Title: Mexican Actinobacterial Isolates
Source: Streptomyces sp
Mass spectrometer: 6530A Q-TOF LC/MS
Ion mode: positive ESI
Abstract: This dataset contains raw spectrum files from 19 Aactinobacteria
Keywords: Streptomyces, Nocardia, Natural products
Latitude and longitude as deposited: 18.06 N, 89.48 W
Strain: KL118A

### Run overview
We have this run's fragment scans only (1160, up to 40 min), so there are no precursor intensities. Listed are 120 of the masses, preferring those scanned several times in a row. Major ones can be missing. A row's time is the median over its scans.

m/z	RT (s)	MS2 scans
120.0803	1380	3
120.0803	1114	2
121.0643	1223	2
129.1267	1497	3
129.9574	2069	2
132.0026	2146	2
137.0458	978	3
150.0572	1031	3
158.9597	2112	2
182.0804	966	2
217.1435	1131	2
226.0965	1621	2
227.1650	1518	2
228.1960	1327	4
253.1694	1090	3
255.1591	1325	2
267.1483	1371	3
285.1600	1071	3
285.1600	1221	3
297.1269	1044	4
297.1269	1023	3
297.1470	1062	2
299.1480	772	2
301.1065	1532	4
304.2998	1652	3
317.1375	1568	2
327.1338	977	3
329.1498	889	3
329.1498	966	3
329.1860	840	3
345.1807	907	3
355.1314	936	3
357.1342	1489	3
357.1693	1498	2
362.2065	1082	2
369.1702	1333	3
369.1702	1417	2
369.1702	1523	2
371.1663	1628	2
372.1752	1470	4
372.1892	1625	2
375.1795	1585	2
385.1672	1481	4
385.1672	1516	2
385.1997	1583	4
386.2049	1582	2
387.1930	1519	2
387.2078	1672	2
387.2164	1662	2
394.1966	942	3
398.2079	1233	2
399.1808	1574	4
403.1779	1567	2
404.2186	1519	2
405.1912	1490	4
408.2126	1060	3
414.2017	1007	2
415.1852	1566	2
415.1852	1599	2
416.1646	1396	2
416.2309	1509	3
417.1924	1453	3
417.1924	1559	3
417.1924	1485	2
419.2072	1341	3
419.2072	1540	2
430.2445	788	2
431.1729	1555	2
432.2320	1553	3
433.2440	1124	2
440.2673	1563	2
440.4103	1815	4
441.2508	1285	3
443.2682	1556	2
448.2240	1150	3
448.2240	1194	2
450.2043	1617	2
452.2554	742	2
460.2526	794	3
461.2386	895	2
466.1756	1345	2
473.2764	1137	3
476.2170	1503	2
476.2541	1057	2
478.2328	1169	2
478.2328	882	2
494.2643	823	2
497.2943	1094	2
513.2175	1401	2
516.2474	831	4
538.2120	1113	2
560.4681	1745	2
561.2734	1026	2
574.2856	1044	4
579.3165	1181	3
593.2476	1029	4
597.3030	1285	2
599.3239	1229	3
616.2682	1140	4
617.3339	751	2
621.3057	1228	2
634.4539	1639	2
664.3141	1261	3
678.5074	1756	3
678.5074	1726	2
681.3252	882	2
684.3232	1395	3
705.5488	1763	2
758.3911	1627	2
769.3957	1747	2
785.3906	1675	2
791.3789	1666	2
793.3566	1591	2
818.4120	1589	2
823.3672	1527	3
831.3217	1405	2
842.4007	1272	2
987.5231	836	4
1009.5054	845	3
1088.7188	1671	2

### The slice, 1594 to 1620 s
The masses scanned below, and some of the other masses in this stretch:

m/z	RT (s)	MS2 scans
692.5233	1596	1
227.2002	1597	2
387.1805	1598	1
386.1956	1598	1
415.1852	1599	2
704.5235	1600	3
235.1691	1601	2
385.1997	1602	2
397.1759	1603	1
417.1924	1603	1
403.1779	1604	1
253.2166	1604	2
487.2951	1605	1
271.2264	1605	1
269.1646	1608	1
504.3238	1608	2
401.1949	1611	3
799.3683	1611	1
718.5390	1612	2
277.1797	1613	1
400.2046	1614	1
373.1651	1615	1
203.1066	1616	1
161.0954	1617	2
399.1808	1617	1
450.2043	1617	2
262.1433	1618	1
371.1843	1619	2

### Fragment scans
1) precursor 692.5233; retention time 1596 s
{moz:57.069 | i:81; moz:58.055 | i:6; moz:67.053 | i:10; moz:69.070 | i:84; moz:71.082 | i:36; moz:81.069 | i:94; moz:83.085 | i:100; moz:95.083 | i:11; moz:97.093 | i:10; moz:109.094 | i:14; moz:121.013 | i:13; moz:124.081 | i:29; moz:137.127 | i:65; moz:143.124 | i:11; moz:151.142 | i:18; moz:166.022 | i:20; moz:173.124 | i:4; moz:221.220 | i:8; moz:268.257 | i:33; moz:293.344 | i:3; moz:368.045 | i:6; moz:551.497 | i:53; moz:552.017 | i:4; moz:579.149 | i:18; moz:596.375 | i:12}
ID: Level 3: PE 32:0 | C37H74NO8P | [M+H]+. Only the total of carbons and double bonds is known.
Annotated peaks: 57.069: C4H9+ | 67.053: C5H7+ | 69.070: C5H9+ | 81.069: C6H9+ | 83.085: C6H11+ | 121.013: C3H5O5+

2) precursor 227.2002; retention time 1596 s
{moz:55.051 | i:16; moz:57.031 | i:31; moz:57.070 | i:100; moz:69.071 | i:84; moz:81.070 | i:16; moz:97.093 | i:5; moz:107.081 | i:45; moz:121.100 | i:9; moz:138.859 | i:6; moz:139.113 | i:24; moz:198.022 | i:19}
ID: Ion formula probably C14H27O2+. Confidence 0.85.
Annotated peaks: 57.070: C4H9+ | 69.071: C5H9+ | 81.070: C6H9+ | 121.100: C9H13+ | 139.113: C9H15O+

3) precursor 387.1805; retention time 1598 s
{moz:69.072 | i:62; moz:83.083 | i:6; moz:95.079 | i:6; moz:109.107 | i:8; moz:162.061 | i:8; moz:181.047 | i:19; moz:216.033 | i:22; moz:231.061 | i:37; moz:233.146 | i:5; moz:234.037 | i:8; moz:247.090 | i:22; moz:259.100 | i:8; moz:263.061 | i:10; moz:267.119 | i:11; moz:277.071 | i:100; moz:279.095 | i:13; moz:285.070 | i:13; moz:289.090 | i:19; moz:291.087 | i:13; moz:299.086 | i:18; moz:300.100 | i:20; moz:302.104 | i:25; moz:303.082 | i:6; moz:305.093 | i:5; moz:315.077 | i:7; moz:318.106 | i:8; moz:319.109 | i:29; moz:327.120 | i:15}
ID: Ion formula probably C22H27O6+. A better scan would help confirm this. Much of the strong signal is not assigned to this ion.

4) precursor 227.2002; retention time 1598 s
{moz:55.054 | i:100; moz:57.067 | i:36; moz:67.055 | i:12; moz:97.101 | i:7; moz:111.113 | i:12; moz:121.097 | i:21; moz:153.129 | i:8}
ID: Ion C14H27O2+, likely [M+H]+ of C14H26O2; structure open. Confidence 0.85.
Chance of each structure for C14H26O2 [M+H]+: 0.43 1,1-Diethoxy-3,7-dimethyl-2,6-octadiene, CCOC(C=C(C)CCC=C(C)C)OCC | 0.04 5E-Dodecenyl acetate, CCCCCCC=CCCCCOC(C)=O | 0.03 2-Hexenyl octanoate, CCCC=CCOC(=O)CCCCCCC | 0.50 other
Annotated peaks: 55.054: C4H7+ | 67.055: C5H7+ | 97.101: C7H13+ | 153.129: C10H17O+

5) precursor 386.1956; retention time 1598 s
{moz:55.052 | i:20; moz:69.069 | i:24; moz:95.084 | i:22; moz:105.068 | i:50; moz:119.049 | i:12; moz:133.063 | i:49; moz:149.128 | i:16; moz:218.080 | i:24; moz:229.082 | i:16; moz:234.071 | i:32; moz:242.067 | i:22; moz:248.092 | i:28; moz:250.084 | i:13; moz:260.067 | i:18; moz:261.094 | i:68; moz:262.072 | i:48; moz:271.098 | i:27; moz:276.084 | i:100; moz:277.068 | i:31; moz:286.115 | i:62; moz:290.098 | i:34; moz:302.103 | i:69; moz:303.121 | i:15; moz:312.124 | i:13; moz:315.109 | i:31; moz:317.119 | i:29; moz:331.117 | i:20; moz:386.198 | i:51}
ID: Tentative formulas, best first: C15H33NO8P+ 0.55. The first would be C15H32NO8P as [M+H]+. If C15H33NO8P+: peaks explained: 303.121 C10H24O8P+, 302.103 C9H21NO8P+, 290.098 C8H21NO8P+, 276.084 C7H19NO8P+, 248.092 C6H19NO7P+, 234.071 C5H17NO7P+, 229.082 C7H18O6P+, 218.080 C5H17NO6P+, 133.063 C9H9O+, 119.049 C8H7O+, 105.068 C8H9+, 95.084 C7H11+, 69.069 C5H9+, 55.052 C4H7+.

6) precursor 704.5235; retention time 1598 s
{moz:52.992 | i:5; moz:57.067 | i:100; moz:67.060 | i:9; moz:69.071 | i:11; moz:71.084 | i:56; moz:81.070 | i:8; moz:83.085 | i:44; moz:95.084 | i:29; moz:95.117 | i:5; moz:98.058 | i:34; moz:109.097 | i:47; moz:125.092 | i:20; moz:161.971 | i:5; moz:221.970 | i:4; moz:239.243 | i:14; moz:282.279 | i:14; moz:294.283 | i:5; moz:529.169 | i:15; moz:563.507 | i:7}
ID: Ion formula probably C38H75NO8P+. Much of the strong signal is not assigned to this ion.

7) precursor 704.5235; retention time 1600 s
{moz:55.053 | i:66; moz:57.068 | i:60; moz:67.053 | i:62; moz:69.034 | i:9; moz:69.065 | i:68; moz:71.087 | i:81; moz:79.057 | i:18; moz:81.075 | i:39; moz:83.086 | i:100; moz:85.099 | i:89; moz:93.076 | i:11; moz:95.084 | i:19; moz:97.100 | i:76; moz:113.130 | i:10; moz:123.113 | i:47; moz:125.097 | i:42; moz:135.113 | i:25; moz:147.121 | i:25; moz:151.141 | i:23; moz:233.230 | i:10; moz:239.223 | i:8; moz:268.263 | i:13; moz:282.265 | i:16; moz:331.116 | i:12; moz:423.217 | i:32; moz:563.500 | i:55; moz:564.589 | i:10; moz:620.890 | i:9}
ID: phosphatidylethanolamine; PE 33:1; C38H74NO8P; [M+H]+.
Annotated peaks: 55.053: C4H7+ | 57.068: C4H9+ | 67.053: C5H7+ | 69.034: C4H5O+ | 71.087: C5H11+ | 83.086: C6H11+ | 85.099: C6H13+ | 95.084: C7H11+ | 97.100: C7H13+ | 125.097: C8H13O+ | 268.263: C17H34NO+ | 423.217: C19H36O8P+ | 563.500: C36H67O4+

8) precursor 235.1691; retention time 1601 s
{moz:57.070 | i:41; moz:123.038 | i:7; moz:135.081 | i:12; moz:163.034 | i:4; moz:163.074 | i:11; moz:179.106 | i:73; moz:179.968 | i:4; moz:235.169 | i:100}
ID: [M+H]+ of C15H22O2, probably 3,5-Ditert-butyl-4-hydroxybenzaldehyde, CC(C)(C)c1cc(C=O)cc(C(C)(C)C)c1O. Confidence 0.86.
Chance of each structure for C15H22O2 [M+H]+: 0.86 3,5-Ditert-butyl-4-hydroxybenzaldehyde, CC(C)(C)c1cc(C=O)cc(C(C)(C)C)c1O | 0.06 3,5-Di-tert-butylsalicylaldehyde, CC(C)(C)c1cc(C=O)c(O)c(C(C)(C)C)c1 | 0.08 other
Annotated peaks: 57.070: C4H9+ (*C(C)(C)C) | 135.081: C9H11O+ | 163.074: C10H11O2+ | 179.106: C11H15O2+ (*c1cc(C=O)cc(C(C)(C)C)c1O) | 235.169: precursor

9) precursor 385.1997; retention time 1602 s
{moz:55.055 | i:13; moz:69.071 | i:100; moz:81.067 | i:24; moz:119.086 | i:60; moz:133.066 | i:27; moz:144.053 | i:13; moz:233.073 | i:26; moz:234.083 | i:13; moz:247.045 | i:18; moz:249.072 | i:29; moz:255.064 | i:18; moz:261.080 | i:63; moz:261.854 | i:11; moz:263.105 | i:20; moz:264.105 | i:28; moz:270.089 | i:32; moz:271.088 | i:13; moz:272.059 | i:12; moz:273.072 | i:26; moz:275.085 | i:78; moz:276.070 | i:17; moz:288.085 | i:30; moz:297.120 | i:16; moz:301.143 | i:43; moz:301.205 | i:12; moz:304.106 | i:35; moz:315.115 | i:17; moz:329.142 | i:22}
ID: Fragments with one fitting formula: 69.071 C5H9+, 55.055 C4H7+.

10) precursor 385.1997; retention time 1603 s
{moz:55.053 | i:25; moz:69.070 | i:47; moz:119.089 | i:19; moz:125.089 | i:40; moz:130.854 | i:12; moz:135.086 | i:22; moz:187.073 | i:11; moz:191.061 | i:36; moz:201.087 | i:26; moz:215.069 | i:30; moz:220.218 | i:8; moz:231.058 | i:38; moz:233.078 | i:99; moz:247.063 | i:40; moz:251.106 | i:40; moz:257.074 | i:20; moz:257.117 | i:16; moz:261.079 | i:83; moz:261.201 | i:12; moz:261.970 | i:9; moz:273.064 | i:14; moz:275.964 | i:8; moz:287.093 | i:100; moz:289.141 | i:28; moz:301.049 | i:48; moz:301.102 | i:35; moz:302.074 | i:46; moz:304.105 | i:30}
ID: Ion formula probably C23H29O5+. Much of the strong signal is not assigned to this ion.

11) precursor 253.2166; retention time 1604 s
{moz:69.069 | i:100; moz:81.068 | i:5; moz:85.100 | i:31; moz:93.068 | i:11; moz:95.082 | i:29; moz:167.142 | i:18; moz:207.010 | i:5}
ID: Ion C16H29O2+, likely [M+H]+ of C16H28O2; structure open. Confidence 0.92.
Annotated peaks: 69.069: C5H9+ | 81.068: C6H9+ | 85.100: C6H13+ | 167.142: C11H19O+

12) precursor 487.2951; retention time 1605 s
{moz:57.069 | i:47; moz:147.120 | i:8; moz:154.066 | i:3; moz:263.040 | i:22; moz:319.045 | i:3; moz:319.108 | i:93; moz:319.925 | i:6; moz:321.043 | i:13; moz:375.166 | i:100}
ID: Ion formula probably C29H44O4P+. Another ion of the same compound would help confirm this. Confidence 0.66.
Annotated peaks: 57.069: C4H9+ | 319.108: C17H20O4P+

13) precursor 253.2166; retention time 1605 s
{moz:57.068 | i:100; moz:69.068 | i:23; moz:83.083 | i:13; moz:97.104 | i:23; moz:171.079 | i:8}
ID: Ion formula probably C16H29O2+. Confidence 0.84.
Annotated peaks: 57.068: C4H9+ | 69.068: C5H9+

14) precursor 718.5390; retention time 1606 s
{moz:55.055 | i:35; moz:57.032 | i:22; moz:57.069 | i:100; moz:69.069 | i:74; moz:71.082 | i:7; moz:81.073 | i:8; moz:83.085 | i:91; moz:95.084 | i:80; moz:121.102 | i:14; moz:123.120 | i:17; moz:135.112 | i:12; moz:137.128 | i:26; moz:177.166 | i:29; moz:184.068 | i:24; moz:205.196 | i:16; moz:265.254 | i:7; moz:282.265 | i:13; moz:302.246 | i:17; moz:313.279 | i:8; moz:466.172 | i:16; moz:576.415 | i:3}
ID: Ion C39H77NO8P+, likely [M+H]+ of C39H76NO8P; structure open. Confidence 0.93.
Annotated peaks: 55.055: C4H7+ | 57.032: C3H5O+ | 57.069: C4H9+ | 69.069: C5H9+ | 83.085: C6H11+ | 95.084: C7H11+ | 121.102: C9H13+ | 205.196: C15H25+ | 265.254: C18H33O+ | 302.246: C20H32NO+

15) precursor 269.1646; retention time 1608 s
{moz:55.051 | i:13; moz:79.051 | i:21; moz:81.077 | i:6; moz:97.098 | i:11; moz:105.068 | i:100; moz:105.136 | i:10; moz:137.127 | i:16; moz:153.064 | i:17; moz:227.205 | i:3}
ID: Ion C17H21N2O+, likely [M+H]+ of C17H20N2O; structure open. Confidence 0.86.
Chance of each structure for C17H20N2O [M+H]+: 0.50 1,3-Diphenethylurea, O=C(NCCc1ccccc1)NCCc1ccccc1 | 0.50 other
Annotated peaks: 105.068: C8H9+

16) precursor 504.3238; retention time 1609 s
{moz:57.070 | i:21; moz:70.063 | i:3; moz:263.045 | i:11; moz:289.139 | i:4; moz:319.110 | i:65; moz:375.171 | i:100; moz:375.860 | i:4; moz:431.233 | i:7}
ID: [M+NH4]+ of C29H43O4P; best candidate, uncertain: CC(C)(C)c1cc2c(c(C(C)(C)C)c1)OP(=O)(O)Oc1c(cc(C(C)(C)C)cc1C(C)(C)C)C2. A better scan would help confirm this. Confidence 0.57.
Chance of each structure for C29H43O4P [M+NH4]+: 0.57 CC(C)(C)c1cc2c(c(C(C)(C)C)c1)OP(=O)(O)Oc1c(cc(C(C)(C)C)cc1C(C)(C)C)C2 | 0.43 other
Annotated peaks: 57.070: C4H9+ | 263.045: C13H12O4P+ | 319.110: C17H20O4P+ | 375.171: C21H28O4P+ | 431.233: C25H36O4P+

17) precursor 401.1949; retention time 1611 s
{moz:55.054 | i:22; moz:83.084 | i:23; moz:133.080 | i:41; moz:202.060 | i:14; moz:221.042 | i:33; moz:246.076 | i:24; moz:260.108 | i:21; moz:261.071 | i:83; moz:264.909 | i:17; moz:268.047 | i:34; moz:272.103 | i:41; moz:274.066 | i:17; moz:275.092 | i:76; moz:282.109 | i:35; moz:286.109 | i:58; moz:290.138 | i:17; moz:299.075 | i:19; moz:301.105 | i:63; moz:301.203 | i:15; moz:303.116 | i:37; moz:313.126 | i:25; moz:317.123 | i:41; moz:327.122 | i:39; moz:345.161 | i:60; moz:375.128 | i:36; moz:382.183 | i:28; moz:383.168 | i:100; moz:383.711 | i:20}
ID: Fragments with one fitting formula: 83.084 C6H11+, 55.054 C4H7+.

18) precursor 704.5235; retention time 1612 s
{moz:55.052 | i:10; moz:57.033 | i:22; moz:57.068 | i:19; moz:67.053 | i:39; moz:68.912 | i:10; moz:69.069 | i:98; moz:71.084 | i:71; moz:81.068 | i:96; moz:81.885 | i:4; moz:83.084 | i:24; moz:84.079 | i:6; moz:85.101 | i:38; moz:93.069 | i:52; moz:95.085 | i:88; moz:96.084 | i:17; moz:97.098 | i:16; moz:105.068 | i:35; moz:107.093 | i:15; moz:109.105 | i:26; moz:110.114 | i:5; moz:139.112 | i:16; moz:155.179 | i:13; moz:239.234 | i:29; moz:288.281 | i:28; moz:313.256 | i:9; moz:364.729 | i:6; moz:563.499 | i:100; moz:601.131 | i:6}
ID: [M+H]+ of PE 33:1, C38H74NO8P (rule-based lipid annotation).
Annotated peaks: 57.033: C3H5O+ | 57.068: C4H9+ | 67.053: C5H7+ | 69.069: C5H9+ | 71.084: C5H11+ | 81.068: C6H9+ | 83.084: C6H11+ | 84.079: C5H10N+ | 85.101: C6H13+ | 93.069: C7H9+ | 95.085: C7H11+ | 105.068: C8H9+ | 139.112: C9H15O+ | 155.179: C11H23+ | 239.234: C16H31O+ | 563.499: C36H67O4+

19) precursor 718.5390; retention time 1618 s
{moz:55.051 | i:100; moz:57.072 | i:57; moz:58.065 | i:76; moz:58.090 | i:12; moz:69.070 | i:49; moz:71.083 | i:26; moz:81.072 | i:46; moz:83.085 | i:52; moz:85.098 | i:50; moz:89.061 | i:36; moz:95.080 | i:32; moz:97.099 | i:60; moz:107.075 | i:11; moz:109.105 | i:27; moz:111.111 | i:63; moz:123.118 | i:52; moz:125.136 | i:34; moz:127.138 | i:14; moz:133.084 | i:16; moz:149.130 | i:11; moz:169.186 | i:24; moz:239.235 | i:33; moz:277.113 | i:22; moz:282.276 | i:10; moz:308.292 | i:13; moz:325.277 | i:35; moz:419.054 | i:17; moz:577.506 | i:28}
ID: Ion formula C39H77NO8P+; adduct and structure open. Much of the strong signal is not assigned to this ion.

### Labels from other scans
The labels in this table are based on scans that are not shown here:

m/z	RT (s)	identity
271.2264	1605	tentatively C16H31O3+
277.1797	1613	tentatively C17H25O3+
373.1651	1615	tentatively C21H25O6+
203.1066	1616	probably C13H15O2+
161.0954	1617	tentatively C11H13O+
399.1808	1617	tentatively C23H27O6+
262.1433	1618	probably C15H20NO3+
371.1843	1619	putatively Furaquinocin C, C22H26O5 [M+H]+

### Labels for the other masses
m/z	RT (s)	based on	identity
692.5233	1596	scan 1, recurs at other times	PE 32:0, C37H74NO8P [M+H]+ (perhaps background, or a peak's tail)
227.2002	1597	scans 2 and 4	probably C14H26O2 [M+H]+
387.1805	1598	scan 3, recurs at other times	tentatively C22H27O6+ (the spectrum may be mixed) (perhaps background, or a peak's tail)
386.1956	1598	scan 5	not assigned
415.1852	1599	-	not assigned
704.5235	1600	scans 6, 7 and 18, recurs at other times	PE 33:1, C38H74NO8P [M+H]+ (perhaps background, or a peak's tail)
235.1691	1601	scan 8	likely 3,5-Ditert-butyl-4-hydroxybenzaldehyde, C15H22O2 [M+H]+, usually a lab contaminant
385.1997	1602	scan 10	tentatively C23H29O5+ (the spectrum may be mixed)
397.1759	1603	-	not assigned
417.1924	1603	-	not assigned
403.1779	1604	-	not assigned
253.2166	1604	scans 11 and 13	probably C16H28O2 [M+H]+
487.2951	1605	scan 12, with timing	probably [M+H]+ of the molecule that gives 504.3238 (C29H43O4P), usually a lab contaminant
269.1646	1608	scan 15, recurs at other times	probably C17H20N2O [M+H]+ (perhaps background, or a peak's tail)
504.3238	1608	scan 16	tentatively CC(C)(C)c1cc2c(c(C(C)(C)C)c1)OP(=O)(O)Oc1c(cc(C(C)(C)C)cc1C(C)(C)C)C2, C29H43O4P [M+NH4]+, usually a lab contaminant
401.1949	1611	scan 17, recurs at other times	not assigned (perhaps background, or a peak's tail)
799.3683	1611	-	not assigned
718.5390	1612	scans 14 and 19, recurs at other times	probably C39H76NO8P [M+H]+ (perhaps background, or a peak's tail)
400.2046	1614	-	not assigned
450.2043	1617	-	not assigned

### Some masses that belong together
- At 1608 s, 2 masses probably come from one molecule, tentatively CC(C)(C)c1cc2c(c(C(C)(C)C)c1)OP(=O)(O)Oc1c(cc(C(C)(C)C)cc1C(C)(C)C)C2 (C29H43O4P), usually a lab contaminant: 504.3238 [M+NH4]+ and 487.2951 [M+H]+.